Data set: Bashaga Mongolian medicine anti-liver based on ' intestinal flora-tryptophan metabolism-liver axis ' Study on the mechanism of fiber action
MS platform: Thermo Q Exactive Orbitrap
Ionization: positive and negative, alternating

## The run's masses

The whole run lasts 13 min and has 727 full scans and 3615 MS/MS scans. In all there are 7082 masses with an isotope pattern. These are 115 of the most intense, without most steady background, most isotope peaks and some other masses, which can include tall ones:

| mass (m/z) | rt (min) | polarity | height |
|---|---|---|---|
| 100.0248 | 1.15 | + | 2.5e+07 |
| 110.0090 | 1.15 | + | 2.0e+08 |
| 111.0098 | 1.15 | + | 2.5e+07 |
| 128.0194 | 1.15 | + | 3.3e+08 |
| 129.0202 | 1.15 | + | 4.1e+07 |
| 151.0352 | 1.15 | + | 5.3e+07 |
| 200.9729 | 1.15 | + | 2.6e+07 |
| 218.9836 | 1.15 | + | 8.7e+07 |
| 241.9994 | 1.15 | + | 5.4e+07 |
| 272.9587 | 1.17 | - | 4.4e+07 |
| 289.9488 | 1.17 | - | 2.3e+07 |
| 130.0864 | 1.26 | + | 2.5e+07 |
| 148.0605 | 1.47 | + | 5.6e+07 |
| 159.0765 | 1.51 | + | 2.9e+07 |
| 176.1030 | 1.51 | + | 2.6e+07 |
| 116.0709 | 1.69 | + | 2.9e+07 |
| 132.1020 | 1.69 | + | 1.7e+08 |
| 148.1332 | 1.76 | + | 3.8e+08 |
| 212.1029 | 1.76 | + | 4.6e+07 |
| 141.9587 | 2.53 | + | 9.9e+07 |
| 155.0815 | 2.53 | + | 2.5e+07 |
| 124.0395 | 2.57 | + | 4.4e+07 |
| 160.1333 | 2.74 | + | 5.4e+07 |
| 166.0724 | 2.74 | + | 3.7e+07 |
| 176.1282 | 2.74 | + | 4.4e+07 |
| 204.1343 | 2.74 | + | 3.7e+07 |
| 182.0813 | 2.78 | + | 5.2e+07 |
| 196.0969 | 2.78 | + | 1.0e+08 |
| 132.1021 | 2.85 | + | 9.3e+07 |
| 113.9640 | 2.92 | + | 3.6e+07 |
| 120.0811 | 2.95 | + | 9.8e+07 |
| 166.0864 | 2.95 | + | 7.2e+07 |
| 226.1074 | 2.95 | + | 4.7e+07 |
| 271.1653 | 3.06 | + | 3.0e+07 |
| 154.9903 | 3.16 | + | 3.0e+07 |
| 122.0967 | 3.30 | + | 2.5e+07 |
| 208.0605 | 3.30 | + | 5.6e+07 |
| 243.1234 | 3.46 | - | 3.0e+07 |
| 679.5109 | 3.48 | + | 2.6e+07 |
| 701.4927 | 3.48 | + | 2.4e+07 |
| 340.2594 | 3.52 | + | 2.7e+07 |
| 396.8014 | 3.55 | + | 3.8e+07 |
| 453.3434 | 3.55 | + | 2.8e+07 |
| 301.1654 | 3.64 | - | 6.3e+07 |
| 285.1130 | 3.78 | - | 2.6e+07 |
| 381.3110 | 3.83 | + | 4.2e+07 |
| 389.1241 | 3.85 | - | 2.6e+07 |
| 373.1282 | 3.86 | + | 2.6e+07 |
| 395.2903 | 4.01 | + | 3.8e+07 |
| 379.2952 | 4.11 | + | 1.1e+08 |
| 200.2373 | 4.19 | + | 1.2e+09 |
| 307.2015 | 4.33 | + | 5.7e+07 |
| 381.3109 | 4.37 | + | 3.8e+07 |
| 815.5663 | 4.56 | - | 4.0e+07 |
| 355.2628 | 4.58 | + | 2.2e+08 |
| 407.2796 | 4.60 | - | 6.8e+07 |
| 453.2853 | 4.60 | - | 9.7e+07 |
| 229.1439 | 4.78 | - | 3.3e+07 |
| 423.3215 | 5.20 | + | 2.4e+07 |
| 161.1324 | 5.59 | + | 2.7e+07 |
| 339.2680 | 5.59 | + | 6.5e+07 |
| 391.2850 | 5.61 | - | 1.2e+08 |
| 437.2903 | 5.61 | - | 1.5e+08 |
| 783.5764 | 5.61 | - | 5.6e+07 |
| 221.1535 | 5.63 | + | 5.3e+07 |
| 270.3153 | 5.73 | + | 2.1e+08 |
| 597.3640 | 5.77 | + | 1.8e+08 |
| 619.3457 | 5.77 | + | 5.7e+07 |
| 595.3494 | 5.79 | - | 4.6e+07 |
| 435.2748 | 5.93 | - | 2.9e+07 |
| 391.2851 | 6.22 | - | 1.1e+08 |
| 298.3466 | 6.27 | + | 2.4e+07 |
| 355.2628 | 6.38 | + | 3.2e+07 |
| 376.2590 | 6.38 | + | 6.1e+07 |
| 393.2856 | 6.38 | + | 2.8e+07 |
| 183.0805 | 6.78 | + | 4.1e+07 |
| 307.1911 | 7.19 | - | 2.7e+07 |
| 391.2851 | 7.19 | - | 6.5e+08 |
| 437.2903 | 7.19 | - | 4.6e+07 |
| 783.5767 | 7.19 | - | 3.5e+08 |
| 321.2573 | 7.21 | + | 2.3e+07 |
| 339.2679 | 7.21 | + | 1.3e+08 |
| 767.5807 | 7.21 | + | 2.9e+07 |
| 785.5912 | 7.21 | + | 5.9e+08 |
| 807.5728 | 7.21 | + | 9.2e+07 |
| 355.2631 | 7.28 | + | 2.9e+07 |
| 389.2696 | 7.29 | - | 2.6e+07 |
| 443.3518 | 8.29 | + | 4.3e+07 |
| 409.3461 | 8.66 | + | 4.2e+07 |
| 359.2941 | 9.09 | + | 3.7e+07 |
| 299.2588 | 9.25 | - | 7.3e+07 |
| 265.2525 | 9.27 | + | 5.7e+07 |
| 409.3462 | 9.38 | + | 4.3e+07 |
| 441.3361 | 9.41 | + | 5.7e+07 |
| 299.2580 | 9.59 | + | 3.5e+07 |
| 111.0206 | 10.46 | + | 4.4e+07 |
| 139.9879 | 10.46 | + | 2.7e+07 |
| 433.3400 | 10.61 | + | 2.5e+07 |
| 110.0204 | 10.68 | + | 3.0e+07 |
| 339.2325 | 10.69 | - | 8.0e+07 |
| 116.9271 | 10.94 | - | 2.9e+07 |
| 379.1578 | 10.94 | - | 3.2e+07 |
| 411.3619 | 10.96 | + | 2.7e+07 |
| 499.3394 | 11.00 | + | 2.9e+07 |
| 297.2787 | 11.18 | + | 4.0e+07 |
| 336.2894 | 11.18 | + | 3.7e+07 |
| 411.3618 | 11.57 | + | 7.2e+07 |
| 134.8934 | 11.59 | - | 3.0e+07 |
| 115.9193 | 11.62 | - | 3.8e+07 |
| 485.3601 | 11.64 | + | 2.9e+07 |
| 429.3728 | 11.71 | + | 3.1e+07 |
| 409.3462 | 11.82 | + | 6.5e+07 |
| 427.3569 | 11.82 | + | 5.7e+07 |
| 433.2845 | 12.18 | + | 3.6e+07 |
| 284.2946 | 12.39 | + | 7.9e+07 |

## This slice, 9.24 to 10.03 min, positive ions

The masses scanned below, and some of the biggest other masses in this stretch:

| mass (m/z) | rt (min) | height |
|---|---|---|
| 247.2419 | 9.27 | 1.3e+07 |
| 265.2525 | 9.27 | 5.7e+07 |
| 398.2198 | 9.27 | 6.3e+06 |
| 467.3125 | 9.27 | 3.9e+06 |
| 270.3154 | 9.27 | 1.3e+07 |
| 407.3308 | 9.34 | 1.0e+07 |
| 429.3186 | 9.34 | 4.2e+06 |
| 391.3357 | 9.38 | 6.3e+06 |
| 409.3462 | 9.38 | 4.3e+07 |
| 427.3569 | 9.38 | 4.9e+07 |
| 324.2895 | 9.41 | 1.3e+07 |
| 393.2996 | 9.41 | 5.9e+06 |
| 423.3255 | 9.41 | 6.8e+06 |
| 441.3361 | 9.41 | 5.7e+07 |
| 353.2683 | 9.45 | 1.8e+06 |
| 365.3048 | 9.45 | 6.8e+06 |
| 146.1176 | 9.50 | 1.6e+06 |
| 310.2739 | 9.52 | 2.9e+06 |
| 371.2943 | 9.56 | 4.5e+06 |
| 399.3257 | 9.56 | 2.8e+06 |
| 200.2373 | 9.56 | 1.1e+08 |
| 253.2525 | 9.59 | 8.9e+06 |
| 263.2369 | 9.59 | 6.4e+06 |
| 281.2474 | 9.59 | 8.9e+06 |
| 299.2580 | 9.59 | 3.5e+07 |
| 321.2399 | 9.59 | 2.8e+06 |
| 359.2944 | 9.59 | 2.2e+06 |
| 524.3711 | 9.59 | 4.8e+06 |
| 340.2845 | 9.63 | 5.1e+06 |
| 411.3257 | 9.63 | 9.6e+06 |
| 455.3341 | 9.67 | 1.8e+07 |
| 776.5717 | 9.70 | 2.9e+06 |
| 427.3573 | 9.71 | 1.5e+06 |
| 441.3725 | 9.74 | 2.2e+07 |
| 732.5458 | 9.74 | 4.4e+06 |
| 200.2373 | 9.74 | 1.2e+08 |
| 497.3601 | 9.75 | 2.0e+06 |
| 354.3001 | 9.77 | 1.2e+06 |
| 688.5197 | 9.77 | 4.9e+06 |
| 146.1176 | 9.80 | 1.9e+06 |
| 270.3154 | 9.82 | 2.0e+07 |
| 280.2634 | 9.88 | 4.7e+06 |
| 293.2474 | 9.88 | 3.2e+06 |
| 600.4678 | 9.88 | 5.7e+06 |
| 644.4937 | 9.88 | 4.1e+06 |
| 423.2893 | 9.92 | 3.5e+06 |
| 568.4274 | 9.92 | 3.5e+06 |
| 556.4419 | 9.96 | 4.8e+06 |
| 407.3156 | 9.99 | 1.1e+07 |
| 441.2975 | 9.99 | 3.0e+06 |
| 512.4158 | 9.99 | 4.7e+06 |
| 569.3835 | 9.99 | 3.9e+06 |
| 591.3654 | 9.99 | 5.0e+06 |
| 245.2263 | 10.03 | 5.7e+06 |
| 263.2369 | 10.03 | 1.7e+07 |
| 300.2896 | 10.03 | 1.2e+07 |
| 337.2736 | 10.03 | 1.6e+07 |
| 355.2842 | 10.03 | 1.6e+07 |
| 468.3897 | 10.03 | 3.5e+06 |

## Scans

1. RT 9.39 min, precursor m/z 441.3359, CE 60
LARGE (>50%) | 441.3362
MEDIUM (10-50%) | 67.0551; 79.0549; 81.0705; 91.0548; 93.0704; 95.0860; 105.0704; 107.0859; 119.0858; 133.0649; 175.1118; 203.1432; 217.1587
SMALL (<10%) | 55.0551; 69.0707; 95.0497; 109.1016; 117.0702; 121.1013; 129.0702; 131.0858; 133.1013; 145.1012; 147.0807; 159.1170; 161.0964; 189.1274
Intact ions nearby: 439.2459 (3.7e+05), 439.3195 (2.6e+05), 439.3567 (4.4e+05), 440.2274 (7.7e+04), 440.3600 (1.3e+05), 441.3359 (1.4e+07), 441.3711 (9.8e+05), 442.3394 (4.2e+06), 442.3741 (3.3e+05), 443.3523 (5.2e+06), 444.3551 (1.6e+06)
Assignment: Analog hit: Ergosterol peroxide | CC(C)C(C)C=CC(C)C1CCC2C1(C)CCC1C23C=CC2(CC(O)CCC12C)OO3 | [M+H]+ | delta +12.0000 | +C. So [M+H]+ of C29H44O3. The scaffold is a hypothesis.
Fragment ions:
m/z 55.0551 C4H7+
m/z 67.0551 C5H7+
m/z 69.0707 C5H9+
m/z 79.0549 C6H7+
m/z 81.0705 C6H9+
m/z 91.0548 C7H7+
m/z 93.0704 C7H9+
m/z 95.0497 C6H7O+
m/z 95.0860 C7H11+
m/z 105.0704 C8H9+
m/z 107.0859 C8H11+
m/z 109.1016 C8H13+
m/z 117.0702 C9H9+
m/z 119.0858 C9H11+
m/z 121.1013 C9H13+
m/z 129.0702 C10H9+
m/z 131.0858 C10H11+
m/z 133.0649 C9H9O+
m/z 133.1013 C10H13+
m/z 145.1012 C11H13+
m/z 147.0807 C10H11O+
m/z 159.1170 C12H15+
m/z 161.0964 C11H13O+
m/z 175.1118 C12H15O+
m/z 441.3362 C29H45O3+ precursor

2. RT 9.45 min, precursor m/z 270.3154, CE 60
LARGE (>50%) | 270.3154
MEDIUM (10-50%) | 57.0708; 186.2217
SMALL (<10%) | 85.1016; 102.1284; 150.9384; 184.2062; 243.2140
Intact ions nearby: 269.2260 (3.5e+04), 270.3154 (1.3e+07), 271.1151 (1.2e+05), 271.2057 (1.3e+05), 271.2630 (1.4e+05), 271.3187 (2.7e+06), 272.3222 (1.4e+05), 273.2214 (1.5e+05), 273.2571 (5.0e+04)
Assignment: Composition C18H40N+; not identified further. Likely class: Organonitrogen compounds.
Fragment ions:
m/z 57.0708 C4H9+
m/z 85.1016 C6H13+
m/z 102.1284 C6H16N+
m/z 184.2062 C12H26N+
m/z 186.2217 C12H28N+
m/z 270.3154 C18H40N+ precursor

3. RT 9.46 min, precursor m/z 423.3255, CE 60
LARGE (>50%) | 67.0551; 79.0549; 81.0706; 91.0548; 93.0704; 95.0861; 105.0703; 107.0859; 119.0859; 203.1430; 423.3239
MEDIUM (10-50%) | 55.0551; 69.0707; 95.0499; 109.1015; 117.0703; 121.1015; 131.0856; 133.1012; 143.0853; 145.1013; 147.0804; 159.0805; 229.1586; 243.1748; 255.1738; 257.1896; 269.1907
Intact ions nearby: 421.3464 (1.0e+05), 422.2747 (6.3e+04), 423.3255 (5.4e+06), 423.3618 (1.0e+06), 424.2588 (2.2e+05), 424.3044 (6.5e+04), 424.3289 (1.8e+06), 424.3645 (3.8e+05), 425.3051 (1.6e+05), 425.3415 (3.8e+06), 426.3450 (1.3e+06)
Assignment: Tentative formulas, best first: C29H43O2+, score 0.86. Under C29H43O2+: assigned product ions: 269.1907 C19H25O+, 243.1748 C17H23O+, 203.1430 C14H19O+, 159.0805 C11H11O+, 147.0804 C10H11O+, 145.1013 C11H13+, 143.0853 C11H11+, 133.1012 C10H13+, 131.0856 C10H11+, 121.1015 C9H13+, 119.0859 C9H11+, 117.0703 C9H9+, 109.1015 C8H13+, 107.0859 C8H11+, 105.0703 C8H9+, 95.0861 C7H11+, 95.0499 C6H7O+, 93.0704 C7H9+, 91.0548 C7H7+, 81.0706 C6H9+, 79.0549 C6H7+, 69.0707 C5H9+, 67.0551 C5H7+, 55.0551 C4H7+. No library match.

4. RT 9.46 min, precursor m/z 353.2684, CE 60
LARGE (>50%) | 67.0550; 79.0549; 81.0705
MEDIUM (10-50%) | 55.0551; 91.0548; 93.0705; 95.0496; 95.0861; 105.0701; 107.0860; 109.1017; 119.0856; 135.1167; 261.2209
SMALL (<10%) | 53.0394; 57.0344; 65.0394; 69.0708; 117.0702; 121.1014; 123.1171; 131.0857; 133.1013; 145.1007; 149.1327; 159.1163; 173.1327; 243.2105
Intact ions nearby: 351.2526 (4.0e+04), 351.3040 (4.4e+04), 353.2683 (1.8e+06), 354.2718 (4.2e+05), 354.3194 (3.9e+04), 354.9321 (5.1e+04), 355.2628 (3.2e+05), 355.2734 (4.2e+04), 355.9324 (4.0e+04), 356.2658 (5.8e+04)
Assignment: Probably MG 18:3, C21H36O4, as [M+H]+.
Fragment ions:
m/z 53.0394 C4H5+
m/z 55.0551 C4H7+
m/z 67.0550 C5H7+
m/z 69.0708 C5H9+
m/z 79.0549 C6H7+
m/z 81.0705 C6H9+
m/z 91.0548 C7H7+
m/z 93.0705 C7H9+
m/z 95.0496 C6H7O+
m/z 95.0861 C7H11+
m/z 105.0701 C8H9+
m/z 107.0860 C8H11+
m/z 109.1017 C8H13+
m/z 117.0702 C9H9+
m/z 119.0856 C9H11+
m/z 121.1014 C9H13+
m/z 123.1171 C9H15+
m/z 131.0857 C10H11+
m/z 135.1167 C10H15+
m/z 149.1327 C11H17+
m/z 173.1327 C13H17+

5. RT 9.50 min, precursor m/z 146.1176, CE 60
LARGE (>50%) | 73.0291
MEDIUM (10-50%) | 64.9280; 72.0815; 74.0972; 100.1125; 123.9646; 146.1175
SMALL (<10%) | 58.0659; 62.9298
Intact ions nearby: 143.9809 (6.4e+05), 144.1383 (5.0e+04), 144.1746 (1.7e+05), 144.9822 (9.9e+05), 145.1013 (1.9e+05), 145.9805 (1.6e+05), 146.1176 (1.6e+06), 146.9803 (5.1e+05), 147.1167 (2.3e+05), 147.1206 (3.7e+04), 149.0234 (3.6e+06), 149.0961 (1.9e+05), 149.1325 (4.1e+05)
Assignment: Composition C7H16NO2+; not identified further.
Fragment ions:
m/z 72.0815 C4H10N+
m/z 73.0291 C3H5O2+
m/z 74.0972 C4H12N+
m/z 100.1125 C6H14N+
m/z 146.1175 C7H16NO2+ precursor

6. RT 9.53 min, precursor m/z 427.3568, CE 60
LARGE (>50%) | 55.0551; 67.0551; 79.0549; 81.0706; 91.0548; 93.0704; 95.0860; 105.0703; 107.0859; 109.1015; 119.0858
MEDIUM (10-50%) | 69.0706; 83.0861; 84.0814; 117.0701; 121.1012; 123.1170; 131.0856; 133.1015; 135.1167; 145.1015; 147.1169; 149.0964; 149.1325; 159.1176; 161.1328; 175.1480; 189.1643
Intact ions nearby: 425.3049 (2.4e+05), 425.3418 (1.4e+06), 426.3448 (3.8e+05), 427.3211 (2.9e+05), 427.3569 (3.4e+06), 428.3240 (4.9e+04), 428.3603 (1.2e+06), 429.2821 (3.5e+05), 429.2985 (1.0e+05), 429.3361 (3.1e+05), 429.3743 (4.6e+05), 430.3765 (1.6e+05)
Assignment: Formula only (level 4): ion C29H47O2+; adduct uncertain.
Fragment ions:
m/z 55.0551 C4H7+
m/z 67.0551 C5H7+
m/z 69.0706 C5H9+
m/z 79.0549 C6H7+
m/z 81.0706 C6H9+
m/z 83.0861 C6H11+
m/z 91.0548 C7H7+
m/z 93.0704 C7H9+
m/z 95.0860 C7H11+
m/z 105.0703 C8H9+
m/z 107.0859 C8H11+
m/z 109.1015 C8H13+
m/z 117.0701 C9H9+
m/z 119.0858 C9H11+
m/z 121.1012 C9H13+
m/z 123.1170 C9H15+
m/z 131.0856 C10H11+
m/z 133.1015 C10H13+
m/z 135.1167 C10H15+
m/z 145.1015 C11H13+
m/z 147.1169 C11H15+
m/z 149.0964 C10H13O+
m/z 149.1325 C11H17+
m/z 159.1176 C12H15+
m/z 161.1328 C12H17+
m/z 175.1480 C13H19+
m/z 189.1643 C14H21+

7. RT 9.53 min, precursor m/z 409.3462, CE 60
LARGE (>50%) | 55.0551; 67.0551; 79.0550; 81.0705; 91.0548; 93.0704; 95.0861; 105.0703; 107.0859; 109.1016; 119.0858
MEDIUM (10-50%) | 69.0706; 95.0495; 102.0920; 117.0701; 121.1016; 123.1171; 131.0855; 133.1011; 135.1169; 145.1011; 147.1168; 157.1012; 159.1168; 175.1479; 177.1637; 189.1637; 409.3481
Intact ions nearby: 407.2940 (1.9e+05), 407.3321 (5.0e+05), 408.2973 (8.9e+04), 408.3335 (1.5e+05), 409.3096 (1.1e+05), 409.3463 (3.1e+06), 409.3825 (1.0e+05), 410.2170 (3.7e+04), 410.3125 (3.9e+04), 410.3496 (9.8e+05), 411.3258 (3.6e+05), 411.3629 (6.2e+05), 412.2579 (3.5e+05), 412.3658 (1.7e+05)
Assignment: Composition C29H45O+; not identified further.
Fragment ions:
m/z 55.0551 C4H7+
m/z 67.0551 C5H7+
m/z 69.0706 C5H9+
m/z 79.0550 C6H7+
m/z 81.0705 C6H9+
m/z 91.0548 C7H7+
m/z 93.0704 C7H9+
m/z 95.0495 C6H7O+
m/z 95.0861 C7H11+
m/z 105.0703 C8H9+
m/z 107.0859 C8H11+
m/z 109.1016 C8H13+
m/z 117.0701 C9H9+
m/z 119.0858 C9H11+
m/z 121.1016 C9H13+
m/z 123.1171 C9H15+
m/z 131.0855 C10H11+
m/z 133.1011 C10H13+
m/z 135.1169 C10H15+
m/z 145.1011 C11H13+
m/z 147.1168 C11H15+
m/z 157.1012 C12H13+
m/z 159.1168 C12H15+
m/z 175.1479 C13H19+
m/z 177.1637 C13H21+
m/z 189.1637 C14H21+
m/z 409.3481 C29H45O+ precursor

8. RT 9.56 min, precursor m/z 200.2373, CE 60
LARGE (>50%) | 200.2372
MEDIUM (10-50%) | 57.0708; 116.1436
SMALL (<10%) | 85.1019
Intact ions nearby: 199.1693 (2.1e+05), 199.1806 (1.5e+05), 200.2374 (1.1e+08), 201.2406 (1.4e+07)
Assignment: Composition C13H30N+; not identified further. Likely class: Organonitrogen compounds.
Fragment ions:
m/z 57.0708 C4H9+
m/z 85.1019 C6H13+
m/z 116.1436 C7H18N+
m/z 200.2372 C13H30N+ precursor

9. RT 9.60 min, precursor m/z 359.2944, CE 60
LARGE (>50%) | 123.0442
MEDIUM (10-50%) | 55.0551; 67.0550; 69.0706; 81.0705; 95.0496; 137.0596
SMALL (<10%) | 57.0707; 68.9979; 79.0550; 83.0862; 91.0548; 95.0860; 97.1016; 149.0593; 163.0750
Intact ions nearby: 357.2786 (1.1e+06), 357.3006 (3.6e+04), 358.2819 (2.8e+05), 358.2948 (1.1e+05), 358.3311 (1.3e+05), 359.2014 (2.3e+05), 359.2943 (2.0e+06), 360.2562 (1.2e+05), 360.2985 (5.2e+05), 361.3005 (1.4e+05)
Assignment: Composition C24H39O2+; not identified further.
Fragment ions:
m/z 55.0551 C4H7+
m/z 57.0707 C4H9+
m/z 67.0550 C5H7+
m/z 68.9979 C3HO2+
m/z 69.0706 C5H9+
m/z 79.0550 C6H7+
m/z 81.0705 C6H9+
m/z 83.0862 C6H11+
m/z 91.0548 C7H7+
m/z 95.0496 C6H7O+
m/z 95.0860 C7H11+
m/z 97.1016 C7H13+
m/z 123.0442 C7H7O2+
m/z 137.0596 C8H9O2+
m/z 149.0593 C9H9O2+
Chance of each structure for C24H38O2 [M+H]+:
2-[(Z)-octadec-9-enyl]cyclohexa-2,5-diene-1,4-dione, CCCCCCCCC=CCCCCCCCCC1=CC(=O)C=CC1=O (0.14)
CCCCCCC=CCC=CCCCCCCCc1cc(O)cc(O)c1 (in silico) (0.09)
4-octadeca-9,12-dienylbenzene-1,2-diol, CCCCCC=CCC=CCCCCCCCCc1ccc(O)c(O)c1 (0.05)
not listed (0.72)

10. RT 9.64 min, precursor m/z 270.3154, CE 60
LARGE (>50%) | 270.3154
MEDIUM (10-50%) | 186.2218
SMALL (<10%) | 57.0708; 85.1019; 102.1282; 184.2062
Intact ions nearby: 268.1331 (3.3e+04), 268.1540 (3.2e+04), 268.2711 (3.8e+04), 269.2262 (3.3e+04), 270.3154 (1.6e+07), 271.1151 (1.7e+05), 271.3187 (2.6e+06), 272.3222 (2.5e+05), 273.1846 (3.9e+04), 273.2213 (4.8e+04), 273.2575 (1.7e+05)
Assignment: Composition C18H40N+; not identified further. Likely class: Organonitrogen compounds.
Fragment ions:
m/z 57.0708 C4H9+
m/z 85.1019 C6H13+
m/z 102.1282 C6H16N+
m/z 184.2062 C12H26N+
m/z 186.2218 C12H28N+
m/z 270.3154 C18H40N+ precursor

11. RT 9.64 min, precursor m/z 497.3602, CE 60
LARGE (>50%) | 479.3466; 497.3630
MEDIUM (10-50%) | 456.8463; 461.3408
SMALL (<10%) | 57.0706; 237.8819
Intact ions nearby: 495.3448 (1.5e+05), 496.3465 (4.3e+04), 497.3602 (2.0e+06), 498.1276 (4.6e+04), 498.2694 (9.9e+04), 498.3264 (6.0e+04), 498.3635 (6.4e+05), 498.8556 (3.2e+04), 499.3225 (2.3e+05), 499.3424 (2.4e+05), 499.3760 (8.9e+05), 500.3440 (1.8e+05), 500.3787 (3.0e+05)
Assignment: Tentative composition C30H50NaO4+. A better scan would help confirm this.

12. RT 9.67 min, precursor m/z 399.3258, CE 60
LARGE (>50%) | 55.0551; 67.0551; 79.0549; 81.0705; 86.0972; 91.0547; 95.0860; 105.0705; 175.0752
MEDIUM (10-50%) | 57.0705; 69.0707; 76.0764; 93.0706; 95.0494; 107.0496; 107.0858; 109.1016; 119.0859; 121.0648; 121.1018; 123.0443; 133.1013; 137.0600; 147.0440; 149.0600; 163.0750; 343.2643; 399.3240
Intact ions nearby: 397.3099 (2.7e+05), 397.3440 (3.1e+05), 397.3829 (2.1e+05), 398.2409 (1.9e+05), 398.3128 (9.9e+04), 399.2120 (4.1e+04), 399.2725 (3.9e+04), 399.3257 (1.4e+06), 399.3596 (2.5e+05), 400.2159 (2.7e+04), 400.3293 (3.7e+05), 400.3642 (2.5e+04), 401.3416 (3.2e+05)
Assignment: Neutral losses: C4H8 to 343.2643. Small ions: 133.1013 C10H13+, 123.0443 C7H7O2+, 121.1018 C9H13+, 121.0648 C8H9O+, 119.0859 C9H11+, 109.1016 C8H13+, 107.0858 C8H11+, 107.0496 C7H7O+, 105.0705 C8H9+, 95.0860 C7H11+, 95.0494 C6H7O+, 93.0706 C7H9+, 91.0547 C7H7+, 86.0972 C5H12N+, 81.0705 C6H9+, 79.0549 C6H7+, 76.0764 C3H10NO+, 57.0705 C4H9+. Often a marker: 91.0547 (benzyl or tropylium), 86.0972 (leucine or isoleucine immonium); isomers are possible. No formula scored well. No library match.

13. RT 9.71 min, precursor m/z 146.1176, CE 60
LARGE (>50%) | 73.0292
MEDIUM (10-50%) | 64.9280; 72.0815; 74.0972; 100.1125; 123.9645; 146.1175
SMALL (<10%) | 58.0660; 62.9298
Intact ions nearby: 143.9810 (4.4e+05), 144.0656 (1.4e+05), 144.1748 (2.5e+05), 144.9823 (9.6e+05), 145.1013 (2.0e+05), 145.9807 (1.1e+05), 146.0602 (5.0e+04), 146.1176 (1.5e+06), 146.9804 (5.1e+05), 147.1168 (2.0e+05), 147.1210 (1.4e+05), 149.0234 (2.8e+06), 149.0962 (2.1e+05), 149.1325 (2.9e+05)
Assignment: Composition C7H16NO2+; not identified further.
Fragment ions:
m/z 58.0660 C3H8N+
m/z 72.0815 C4H10N+
m/z 73.0292 C3H5O2+
m/z 74.0972 C4H12N+
m/z 100.1125 C6H14N+
m/z 146.1175 C7H16NO2+ precursor

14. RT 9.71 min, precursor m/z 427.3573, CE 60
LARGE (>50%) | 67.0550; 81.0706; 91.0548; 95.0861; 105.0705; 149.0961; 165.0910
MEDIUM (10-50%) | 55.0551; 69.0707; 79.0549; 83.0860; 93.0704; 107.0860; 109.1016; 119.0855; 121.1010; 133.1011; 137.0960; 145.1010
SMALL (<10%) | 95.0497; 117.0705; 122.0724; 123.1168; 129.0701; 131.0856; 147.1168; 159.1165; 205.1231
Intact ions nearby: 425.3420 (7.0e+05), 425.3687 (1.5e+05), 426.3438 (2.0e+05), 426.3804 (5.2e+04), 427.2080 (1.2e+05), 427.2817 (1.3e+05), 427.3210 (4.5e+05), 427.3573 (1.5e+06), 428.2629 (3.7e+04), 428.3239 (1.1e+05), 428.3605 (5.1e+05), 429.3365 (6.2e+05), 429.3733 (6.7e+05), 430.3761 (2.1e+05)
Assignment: Tentative composition C29H47O2+.
Fragment ions:
m/z 55.0551 C4H7+
m/z 67.0550 C5H7+
m/z 69.0707 C5H9+
m/z 79.0549 C6H7+
m/z 81.0706 C6H9+
m/z 83.0860 C6H11+
m/z 91.0548 C7H7+
m/z 93.0704 C7H9+
m/z 95.0497 C6H7O+
m/z 95.0861 C7H11+
m/z 105.0705 C8H9+
m/z 107.0860 C8H11+
m/z 109.1016 C8H13+
m/z 117.0705 C9H9+
m/z 119.0855 C9H11+
m/z 121.1010 C9H13+
m/z 123.1168 C9H15+
m/z 129.0701 C10H9+
m/z 131.0856 C10H11+
m/z 133.1011 C10H13+
m/z 137.0960 C9H13O+
m/z 145.1010 C11H13+
m/z 147.1168 C11H15+
m/z 149.0961 C10H13O+
m/z 159.1165 C12H15+
m/z 165.0910 C10H13O2+
m/z 205.1231 C13H17O2+

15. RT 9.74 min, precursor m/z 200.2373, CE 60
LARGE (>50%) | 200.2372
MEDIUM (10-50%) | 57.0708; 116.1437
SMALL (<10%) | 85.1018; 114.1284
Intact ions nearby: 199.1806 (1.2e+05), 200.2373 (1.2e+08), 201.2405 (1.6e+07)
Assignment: Composition C13H30N+; not identified further.
Fragment ions:
m/z 57.0708 C4H9+
m/z 85.1018 C6H13+
m/z 116.1437 C7H18N+
m/z 200.2372 C13H30N+ precursor

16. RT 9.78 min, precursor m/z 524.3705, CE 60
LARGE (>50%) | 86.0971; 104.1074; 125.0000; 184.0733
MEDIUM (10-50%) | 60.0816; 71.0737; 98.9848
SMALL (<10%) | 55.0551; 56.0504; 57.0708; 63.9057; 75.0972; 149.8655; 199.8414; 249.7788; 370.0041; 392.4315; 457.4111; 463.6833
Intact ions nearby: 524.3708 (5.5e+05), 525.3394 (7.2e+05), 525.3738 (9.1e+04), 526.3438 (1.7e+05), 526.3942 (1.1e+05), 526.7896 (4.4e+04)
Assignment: Level 3: LPC 18:0 | C26H54NO7P | [M+H]+. The spectrum gives chain length, not branching or attachment site.
Fragment ions:
m/z 55.0551 C4H7+
m/z 56.0504 C3H6N+
m/z 57.0708 C4H9+
m/z 60.0816 C3H10N+
m/z 86.0971 C5H12N+
m/z 98.9848 H4O4P+
m/z 104.1074 C5H14NO+
m/z 125.0000 C2H6O4P+
m/z 184.0733 C5H15NO4P+

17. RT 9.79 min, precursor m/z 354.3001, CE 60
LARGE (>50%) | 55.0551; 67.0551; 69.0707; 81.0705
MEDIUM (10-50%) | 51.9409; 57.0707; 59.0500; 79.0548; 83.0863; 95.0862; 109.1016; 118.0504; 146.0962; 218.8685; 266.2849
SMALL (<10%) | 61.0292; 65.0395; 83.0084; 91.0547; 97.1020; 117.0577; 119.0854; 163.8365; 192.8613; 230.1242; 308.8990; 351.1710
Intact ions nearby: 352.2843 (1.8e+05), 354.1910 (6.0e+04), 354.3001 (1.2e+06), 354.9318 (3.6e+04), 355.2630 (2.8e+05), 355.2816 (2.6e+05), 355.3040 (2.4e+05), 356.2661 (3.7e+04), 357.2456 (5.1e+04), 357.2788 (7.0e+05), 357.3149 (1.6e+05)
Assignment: Likely formula C21H39NO3 ([M+H]+, ion C21H40NO3+).
Fragment ions:
m/z 55.0551 C4H7+
m/z 57.0707 C4H9+
m/z 59.0500 C3H7O+
m/z 61.0292 C2H5O2+
m/z 65.0395 C5H5+
m/z 67.0551 C5H7+
m/z 69.0707 C5H9+
m/z 79.0548 C6H7+
m/z 81.0705 C6H9+
m/z 83.0863 C6H11+
m/z 91.0547 C7H7+
m/z 95.0862 C7H11+
m/z 97.1020 C7H13+
m/z 109.1016 C8H13+
m/z 118.0504 C4H8NO3+
m/z 119.0854 C9H11+
m/z 146.0962 C10H12N+
m/z 266.2849 C18H36N+
Chance of each structure for C21H39NO3 [M+H]+:
CCCCCC=CCC=CCCCCCCCCNC(=O)C(O)CO (in silico) (0.19)
not listed (0.81)

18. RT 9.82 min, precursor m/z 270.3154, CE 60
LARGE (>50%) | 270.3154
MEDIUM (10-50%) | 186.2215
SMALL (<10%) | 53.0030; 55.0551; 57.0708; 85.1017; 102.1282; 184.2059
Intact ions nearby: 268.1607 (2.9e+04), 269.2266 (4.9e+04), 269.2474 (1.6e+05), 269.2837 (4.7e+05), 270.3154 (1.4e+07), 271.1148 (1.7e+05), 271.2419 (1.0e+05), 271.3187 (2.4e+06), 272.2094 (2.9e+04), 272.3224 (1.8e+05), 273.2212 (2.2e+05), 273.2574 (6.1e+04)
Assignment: Composition C18H40N+; not identified further. Likely class: Organonitrogen compounds.
Fragment ions:
m/z 57.0708 C4H9+
m/z 85.1017 C6H13+
m/z 102.1282 C6H16N+
m/z 184.2059 C12H26N+
m/z 186.2215 C12H28N+
m/z 270.3154 C18H40N+ precursor

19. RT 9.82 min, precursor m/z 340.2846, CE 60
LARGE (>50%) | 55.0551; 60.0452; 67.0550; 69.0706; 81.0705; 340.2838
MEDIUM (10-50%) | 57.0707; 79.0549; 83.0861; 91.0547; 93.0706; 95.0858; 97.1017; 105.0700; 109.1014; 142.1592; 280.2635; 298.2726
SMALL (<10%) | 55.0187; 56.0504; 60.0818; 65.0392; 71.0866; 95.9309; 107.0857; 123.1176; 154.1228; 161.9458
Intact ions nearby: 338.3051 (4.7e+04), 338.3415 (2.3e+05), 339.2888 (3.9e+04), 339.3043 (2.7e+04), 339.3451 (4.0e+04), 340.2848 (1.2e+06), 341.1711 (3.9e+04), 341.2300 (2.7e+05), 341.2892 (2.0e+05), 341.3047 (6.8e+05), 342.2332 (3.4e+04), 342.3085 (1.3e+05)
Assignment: Small ions: 154.1228 C9H16NO+, 142.1592 C9H20N+, 123.1176 C9H15+, 109.1014 C8H13+, 107.0857 C8H11+, 105.0700 C8H9+, 97.1017 C7H13+, 95.0858 C7H11+, 93.0706 C7H9+, 91.0547 C7H7+, 83.0861 C6H11+, 81.0705 C6H9+, 79.0549 C6H7+, 69.0706 C5H9+, 67.0550 C5H7+. Often a marker: 91.0547 (benzyl or tropylium); isomers are possible. No formula scored well. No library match.

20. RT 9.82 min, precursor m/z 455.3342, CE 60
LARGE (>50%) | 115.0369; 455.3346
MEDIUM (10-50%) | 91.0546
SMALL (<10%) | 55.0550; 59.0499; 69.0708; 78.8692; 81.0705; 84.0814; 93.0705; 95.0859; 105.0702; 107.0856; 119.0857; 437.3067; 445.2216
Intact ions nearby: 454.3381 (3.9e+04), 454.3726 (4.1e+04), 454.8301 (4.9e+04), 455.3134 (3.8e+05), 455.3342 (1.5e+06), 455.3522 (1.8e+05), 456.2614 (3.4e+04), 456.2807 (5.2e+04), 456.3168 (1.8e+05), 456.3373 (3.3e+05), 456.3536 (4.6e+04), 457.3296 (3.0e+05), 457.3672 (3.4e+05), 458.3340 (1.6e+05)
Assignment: Likely formula C24H48O6 ([M+Na]+, ion C24H48NaO6+). A better scan would help confirm this.
Fragment ions:
m/z 55.0550 C4H7+
m/z 59.0499 C3H7O+
m/z 69.0708 C5H9+
m/z 81.0705 C6H9+
m/z 91.0546 C7H7+
m/z 93.0705 C7H9+
m/z 95.0859 C7H11+
m/z 105.0702 C8H9+
m/z 107.0856 C8H11+
m/z 115.0369 C3H8NaO3+
m/z 119.0857 C9H11+
m/z 455.3346 C24H48NaO6+ precursor

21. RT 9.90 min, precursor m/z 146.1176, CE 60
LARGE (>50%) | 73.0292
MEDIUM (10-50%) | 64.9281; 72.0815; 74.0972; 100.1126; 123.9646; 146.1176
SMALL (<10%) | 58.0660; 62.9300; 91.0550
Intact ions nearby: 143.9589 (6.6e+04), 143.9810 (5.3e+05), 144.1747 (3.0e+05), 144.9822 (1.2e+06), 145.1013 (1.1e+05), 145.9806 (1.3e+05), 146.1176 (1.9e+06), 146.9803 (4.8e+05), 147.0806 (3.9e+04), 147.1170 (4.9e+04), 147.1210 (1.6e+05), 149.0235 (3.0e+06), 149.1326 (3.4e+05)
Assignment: Composition C7H16NO2+; not identified further.
Fragment ions:
m/z 72.0815 C4H10N+
m/z 73.0292 C3H5O2+
m/z 74.0972 C4H12N+
m/z 100.1126 C6H14N+
m/z 146.1176 C7H16NO2+ precursor

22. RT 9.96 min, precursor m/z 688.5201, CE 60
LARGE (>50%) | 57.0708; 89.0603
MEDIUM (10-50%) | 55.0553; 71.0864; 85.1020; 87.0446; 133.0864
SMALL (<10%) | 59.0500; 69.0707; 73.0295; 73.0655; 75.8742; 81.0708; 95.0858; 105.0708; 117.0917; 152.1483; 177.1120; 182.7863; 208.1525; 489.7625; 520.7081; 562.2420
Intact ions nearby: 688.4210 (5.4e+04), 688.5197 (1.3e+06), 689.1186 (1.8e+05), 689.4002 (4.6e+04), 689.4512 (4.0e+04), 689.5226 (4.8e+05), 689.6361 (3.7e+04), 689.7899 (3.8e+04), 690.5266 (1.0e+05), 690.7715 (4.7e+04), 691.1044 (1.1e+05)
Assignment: Tentatively CCCCCCCCCCCCOCCOCCOCCOCCOCCOCCOCCOCCOCCOCCOCCO or a related isomer (C34H70O12, [M+NH4]+). Likely class: Organooxygen compounds.
Fragment ions:
m/z 55.0553 C4H7+
m/z 57.0708 C4H9+
m/z 59.0500 C3H7O+
m/z 69.0707 C5H9+
m/z 71.0864 C5H11+
m/z 73.0295 C3H5O2+
m/z 73.0655 C4H9O+
m/z 81.0708 C6H9+
m/z 85.1020 C6H13+
m/z 87.0446 C4H7O2+
m/z 89.0603 C4H9O2+
m/z 95.0858 C7H11+
m/z 105.0708 C8H9+
m/z 117.0917 C6H13O2+
m/z 133.0864 C6H13O3+
m/z 177.1120 C8H17O4+

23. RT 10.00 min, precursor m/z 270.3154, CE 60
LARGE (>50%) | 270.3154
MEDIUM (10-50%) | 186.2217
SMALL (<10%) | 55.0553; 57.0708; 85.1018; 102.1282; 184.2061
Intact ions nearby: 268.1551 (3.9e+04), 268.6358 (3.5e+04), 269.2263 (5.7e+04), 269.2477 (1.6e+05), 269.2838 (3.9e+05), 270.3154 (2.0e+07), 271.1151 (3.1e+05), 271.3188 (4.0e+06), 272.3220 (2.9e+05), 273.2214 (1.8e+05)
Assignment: Composition C18H40N+; not identified further. Likely class: Organonitrogen compounds.
Fragment ions:
m/z 55.0553 C4H7+
m/z 57.0708 C4H9+
m/z 85.1018 C6H13+
m/z 102.1282 C6H16N+
m/z 184.2061 C12H26N+
m/z 186.2217 C12H28N+
m/z 270.3154 C18H40N+ precursor

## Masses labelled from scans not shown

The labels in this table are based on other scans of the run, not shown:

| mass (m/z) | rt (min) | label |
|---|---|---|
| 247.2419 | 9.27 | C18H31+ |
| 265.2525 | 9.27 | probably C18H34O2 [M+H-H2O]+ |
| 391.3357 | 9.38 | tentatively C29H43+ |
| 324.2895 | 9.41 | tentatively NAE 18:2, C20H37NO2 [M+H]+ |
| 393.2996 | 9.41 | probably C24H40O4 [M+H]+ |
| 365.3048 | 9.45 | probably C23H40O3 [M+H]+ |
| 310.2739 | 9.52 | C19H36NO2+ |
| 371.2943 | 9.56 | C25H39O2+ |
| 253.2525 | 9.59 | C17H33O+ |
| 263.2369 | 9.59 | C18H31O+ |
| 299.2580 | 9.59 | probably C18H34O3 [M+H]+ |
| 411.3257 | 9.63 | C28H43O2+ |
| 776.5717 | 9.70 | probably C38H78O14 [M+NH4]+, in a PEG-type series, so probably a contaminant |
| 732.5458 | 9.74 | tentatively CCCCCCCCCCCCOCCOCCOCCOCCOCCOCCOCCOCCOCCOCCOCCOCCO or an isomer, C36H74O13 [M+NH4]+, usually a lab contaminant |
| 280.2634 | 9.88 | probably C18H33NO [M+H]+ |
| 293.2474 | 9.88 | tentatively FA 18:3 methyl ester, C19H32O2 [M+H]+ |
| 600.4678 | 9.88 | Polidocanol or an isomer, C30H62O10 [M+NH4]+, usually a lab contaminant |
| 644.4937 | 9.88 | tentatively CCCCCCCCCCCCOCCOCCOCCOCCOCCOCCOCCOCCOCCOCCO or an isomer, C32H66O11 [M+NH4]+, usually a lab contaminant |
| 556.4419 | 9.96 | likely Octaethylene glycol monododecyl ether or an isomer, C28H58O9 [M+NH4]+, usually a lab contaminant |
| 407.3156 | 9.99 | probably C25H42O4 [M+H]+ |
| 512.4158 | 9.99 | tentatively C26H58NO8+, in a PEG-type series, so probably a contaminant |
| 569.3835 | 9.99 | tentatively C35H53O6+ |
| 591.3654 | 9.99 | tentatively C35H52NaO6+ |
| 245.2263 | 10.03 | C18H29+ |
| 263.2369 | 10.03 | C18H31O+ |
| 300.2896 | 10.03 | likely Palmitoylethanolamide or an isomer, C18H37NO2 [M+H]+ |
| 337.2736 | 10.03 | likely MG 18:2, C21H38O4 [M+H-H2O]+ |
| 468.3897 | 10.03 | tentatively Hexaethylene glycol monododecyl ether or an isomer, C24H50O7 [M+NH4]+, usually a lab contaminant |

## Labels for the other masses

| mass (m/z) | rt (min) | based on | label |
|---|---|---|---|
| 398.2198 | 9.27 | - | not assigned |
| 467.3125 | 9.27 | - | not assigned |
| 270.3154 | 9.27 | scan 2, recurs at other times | C18H40N+ (perhaps background, or a peak's tail) |
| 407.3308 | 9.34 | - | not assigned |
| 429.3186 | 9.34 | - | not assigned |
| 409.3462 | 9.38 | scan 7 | C29H45O+ |
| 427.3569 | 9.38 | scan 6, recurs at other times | C29H47O2+ (perhaps background, or a peak's tail) |
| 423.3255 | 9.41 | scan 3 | not assigned |
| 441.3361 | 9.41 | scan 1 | probably C29H44O3 [M+H]+ |
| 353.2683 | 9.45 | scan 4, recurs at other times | likely MG 18:3, C21H36O4 [M+H]+ (perhaps background, or a peak's tail) |
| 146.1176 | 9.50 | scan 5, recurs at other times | C7H16NO2+ (perhaps background, or a peak's tail) |
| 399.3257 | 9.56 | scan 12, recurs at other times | not assigned (perhaps background, or a peak's tail) |
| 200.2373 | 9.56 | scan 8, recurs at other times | C13H30N+ (perhaps background, or a peak's tail) |
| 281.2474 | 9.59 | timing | probably [M+H-H2O]+ of the molecule that gives 299.2580 (C18H34O3) |
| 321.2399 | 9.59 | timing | probably [M+Na]+ of the molecule that gives 299.2580 (C18H34O3) |
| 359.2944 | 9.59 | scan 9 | C24H39O2+ |
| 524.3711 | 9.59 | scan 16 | LPC 18:0, C26H54NO7P [M+H]+ |
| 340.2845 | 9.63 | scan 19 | not assigned |
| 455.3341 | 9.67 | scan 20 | probably C24H48O6 [M+Na]+ |
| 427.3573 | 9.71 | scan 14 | tentatively C29H47O2+ |
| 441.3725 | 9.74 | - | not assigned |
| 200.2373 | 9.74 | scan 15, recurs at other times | C13H30N+ (perhaps background, or a peak's tail) |
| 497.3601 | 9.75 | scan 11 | tentatively C30H50NaO4+ |
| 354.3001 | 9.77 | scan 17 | probably C21H39NO3 [M+H]+ |
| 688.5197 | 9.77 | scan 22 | tentatively CCCCCCCCCCCCOCCOCCOCCOCCOCCOCCOCCOCCOCCOCCOCCO or an isomer, C34H70O12 [M+NH4]+, usually a lab contaminant |
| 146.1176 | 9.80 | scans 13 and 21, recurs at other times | C7H16NO2+ (perhaps background, or a peak's tail) |
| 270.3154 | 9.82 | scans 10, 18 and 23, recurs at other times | C18H40N+ (perhaps background, or a peak's tail) |
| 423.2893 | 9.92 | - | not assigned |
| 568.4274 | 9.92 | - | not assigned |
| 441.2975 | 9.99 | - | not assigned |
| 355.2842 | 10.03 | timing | probably [M+H]+ of the molecule that gives 337.2736 (likely MG 18:2) |

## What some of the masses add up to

- At 9.59 min, 3 masses probably come from one molecule, C18H34O3: 299.2580 [M+H]+, 321.2399 [M+Na]+ and 281.2474 [M+H-H2O]+.
- At 10.03 min, 2 masses probably come from one molecule, likely MG 18:2 (C21H38O4): 337.2736 [M+H-H2O]+ and 355.2842 [M+H]+.